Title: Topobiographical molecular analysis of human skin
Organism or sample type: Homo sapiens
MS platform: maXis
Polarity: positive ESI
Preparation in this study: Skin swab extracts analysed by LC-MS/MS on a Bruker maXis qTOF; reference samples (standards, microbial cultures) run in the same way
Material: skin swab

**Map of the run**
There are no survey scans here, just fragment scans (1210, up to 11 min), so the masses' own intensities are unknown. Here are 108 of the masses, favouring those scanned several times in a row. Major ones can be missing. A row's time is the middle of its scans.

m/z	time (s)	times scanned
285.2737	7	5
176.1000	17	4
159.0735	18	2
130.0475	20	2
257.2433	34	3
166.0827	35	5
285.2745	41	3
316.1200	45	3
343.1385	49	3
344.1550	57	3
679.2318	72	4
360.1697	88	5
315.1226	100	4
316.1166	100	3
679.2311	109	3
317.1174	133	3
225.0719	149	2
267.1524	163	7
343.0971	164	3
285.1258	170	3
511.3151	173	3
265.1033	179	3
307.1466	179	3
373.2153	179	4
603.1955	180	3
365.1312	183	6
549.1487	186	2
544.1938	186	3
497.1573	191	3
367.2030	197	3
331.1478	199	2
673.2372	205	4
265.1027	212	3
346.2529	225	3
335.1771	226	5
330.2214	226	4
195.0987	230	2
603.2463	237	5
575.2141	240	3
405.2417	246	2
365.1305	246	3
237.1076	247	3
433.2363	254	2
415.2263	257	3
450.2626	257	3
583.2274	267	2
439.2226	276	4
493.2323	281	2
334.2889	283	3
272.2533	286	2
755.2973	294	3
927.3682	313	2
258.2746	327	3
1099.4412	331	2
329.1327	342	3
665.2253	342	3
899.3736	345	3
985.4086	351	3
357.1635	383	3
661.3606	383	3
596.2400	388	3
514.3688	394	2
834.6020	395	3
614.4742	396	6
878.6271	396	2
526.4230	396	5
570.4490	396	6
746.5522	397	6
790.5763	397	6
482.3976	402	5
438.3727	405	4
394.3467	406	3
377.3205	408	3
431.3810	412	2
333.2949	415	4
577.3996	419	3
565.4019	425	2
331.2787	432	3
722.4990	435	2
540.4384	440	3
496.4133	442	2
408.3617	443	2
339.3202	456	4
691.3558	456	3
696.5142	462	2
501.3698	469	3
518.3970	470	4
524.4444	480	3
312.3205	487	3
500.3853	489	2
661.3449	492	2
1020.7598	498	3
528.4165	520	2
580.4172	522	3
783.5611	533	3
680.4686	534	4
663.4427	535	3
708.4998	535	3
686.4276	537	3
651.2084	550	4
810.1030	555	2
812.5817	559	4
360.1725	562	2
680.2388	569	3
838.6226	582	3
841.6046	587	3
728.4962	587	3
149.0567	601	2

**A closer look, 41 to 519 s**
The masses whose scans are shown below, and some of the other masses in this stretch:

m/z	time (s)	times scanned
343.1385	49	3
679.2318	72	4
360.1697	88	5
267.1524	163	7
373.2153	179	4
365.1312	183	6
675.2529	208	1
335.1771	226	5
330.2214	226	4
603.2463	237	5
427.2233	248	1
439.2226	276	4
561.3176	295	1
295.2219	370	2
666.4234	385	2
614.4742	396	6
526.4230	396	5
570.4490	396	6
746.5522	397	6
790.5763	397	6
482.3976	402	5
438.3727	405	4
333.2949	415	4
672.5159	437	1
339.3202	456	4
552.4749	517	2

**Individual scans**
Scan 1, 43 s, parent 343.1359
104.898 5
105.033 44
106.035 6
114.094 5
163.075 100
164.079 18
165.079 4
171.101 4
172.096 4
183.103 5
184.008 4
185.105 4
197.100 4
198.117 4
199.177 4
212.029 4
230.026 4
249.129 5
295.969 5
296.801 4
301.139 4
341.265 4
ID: Best ion formula, uncertain: C16H23O8+. Another ion of the same compound would help confirm this.
Peak formulas, by exact mass:
  183.103: C10H15O3+
  163.075: C10H11O2+
  105.033: C7H5O+

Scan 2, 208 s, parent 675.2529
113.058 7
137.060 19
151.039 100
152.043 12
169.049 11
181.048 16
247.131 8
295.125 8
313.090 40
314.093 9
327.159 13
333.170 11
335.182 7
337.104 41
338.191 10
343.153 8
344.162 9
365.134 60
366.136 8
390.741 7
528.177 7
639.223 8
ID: Best ion formula, uncertain: C34H41O14+. What was isolated is the M+2 isotope of that ion.

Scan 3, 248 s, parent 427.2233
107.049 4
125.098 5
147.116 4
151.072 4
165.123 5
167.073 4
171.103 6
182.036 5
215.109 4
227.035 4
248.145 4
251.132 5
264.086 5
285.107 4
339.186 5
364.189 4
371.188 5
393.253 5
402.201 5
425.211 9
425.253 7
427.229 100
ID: Best ion formula, uncertain: C21H34F2NaO5+. Another ion of the same compound would help confirm this.

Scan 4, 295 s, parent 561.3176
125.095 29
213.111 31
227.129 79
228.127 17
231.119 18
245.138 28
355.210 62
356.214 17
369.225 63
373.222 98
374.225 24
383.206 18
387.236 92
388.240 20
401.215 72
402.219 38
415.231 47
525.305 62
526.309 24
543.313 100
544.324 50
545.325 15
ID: Best ion formula, uncertain: C28H49O11+.
Peak formulas, by exact mass:
  543.313: C28H47O10+ (loss of H2O)
  525.305: C28H45O9+ (loss of 2 H2O)
  415.231: C21H35O8+
  401.215: C20H33O8+
  387.236: C20H35O7+
  383.206: C20H31O7+
  373.222: C19H33O7+
  369.225: C20H33O6+
  355.210: C19H31O6+
  245.138: C12H21O5+
  227.129: C12H19O4+
  213.111: C11H17O4+
  125.095: C8H13O+

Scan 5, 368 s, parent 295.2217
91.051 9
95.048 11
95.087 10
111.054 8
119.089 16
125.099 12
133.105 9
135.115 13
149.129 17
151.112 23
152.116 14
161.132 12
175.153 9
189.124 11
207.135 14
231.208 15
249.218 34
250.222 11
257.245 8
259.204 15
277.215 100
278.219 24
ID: The ion is C16H32NaO3+. This scan alone may not settle the call.
Peak formulas, by exact mass:
  277.215: C16H30NaO2+ (loss of H2O)
  249.218: C15H30NaO+ (loss of CH2O2)
  207.135: C11H20NaO2+ (loss of C5H12O)
  161.132: C12H17+
  151.112: C10H15O+
  95.087: C7H11+

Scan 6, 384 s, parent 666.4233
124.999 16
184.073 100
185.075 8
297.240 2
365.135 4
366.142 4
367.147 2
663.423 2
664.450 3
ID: Likely the lipid PC 25:1;O2 (C33H64NO10P, [M+H]+).
Peak formulas, by exact mass:
  124.999: C2H6O4P+

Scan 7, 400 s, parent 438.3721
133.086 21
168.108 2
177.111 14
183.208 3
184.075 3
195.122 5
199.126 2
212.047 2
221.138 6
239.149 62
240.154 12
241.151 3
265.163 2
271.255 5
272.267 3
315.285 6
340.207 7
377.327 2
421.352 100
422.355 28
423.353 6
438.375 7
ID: Best ion formula, uncertain: C23H52NO6+.
Peak formulas, by exact mass:
  438.375: C23H52NO6+ precursor
  421.352: C23H49O6+ (loss of NH3)
  239.149: C10H23O6+
  195.122: C8H19O5+
Ranked candidates for C23H48O6 [M+NH4]+:
  2-[2-[2-[2-(2-tridecoxyethoxy)ethoxy]ethoxy]ethoxy]ethanol, CCCCCCCCCCCCCOCCOCCOCCOCCOCCO, p=0.23
  something else, p=0.77

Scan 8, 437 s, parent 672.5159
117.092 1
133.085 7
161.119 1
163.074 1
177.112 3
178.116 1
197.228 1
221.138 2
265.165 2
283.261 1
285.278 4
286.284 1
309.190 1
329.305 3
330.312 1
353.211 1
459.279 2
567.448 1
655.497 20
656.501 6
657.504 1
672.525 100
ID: Likely formula C34H70O11 ([M+NH4]+, ion C34H74NO11+). Likely class: Organooxygen compounds.
Peak formulas, by exact mass:
  672.525: C34H74NO11+ precursor
  655.497: C34H71O11+ (loss of NH3)
  459.279: C20H43O11+
  330.312: C23H40N+
  329.305: C20H41O3+
  309.190: C14H29O7+
  285.278: C18H37O2+
  221.138: C10H21O5+
  177.112: C8H17O4+
  133.085: C6H13O3+
Ranked candidates for C34H70O11 [M+NH4]+:
  CCCCCCCCCCCCCCOCCOCCOCCOCCOCCOCCOCCOCCOCCOCCO, p=0.45
  something else, p=0.55

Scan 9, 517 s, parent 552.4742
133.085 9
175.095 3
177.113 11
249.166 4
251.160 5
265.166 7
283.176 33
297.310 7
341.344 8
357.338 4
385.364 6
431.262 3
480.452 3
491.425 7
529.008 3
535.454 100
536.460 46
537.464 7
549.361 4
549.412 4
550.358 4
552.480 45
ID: Best ion formula, uncertain: C32H62N3O4+.

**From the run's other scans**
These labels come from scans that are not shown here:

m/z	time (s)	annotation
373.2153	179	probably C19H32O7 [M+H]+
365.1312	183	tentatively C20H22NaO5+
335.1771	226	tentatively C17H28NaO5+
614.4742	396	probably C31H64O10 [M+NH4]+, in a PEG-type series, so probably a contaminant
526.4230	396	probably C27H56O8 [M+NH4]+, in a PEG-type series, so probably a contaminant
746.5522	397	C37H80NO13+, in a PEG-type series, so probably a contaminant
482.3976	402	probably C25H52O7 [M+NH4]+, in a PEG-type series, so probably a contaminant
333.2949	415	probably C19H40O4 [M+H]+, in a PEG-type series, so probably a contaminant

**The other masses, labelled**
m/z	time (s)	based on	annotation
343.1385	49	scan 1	tentatively C16H23O8+
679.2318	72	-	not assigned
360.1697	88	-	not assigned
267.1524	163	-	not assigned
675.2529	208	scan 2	perhaps an isotope peak of C34H41O14+
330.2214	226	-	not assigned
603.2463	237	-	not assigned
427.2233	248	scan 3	tentatively C21H34F2NaO5+
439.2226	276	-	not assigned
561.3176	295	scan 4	tentatively C28H49O11+
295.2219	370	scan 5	probably C16H32NaO3+
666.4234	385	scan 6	likely PC 25:1;O2, C33H64NO10P [M+H]+
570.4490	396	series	likely an ethoxylated polymer, one of a series 44.026 Da apart in neutral mass
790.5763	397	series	likely an ethoxylated polymer, one of a series 44.026 Da apart in neutral mass
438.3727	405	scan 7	tentatively C23H52NO6+, in a PEG-type series, so probably a contaminant
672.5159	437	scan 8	probably C34H70O11 [M+NH4]+, in a PEG-type series, so probably a contaminant
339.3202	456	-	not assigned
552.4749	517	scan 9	tentatively C32H62N3O4+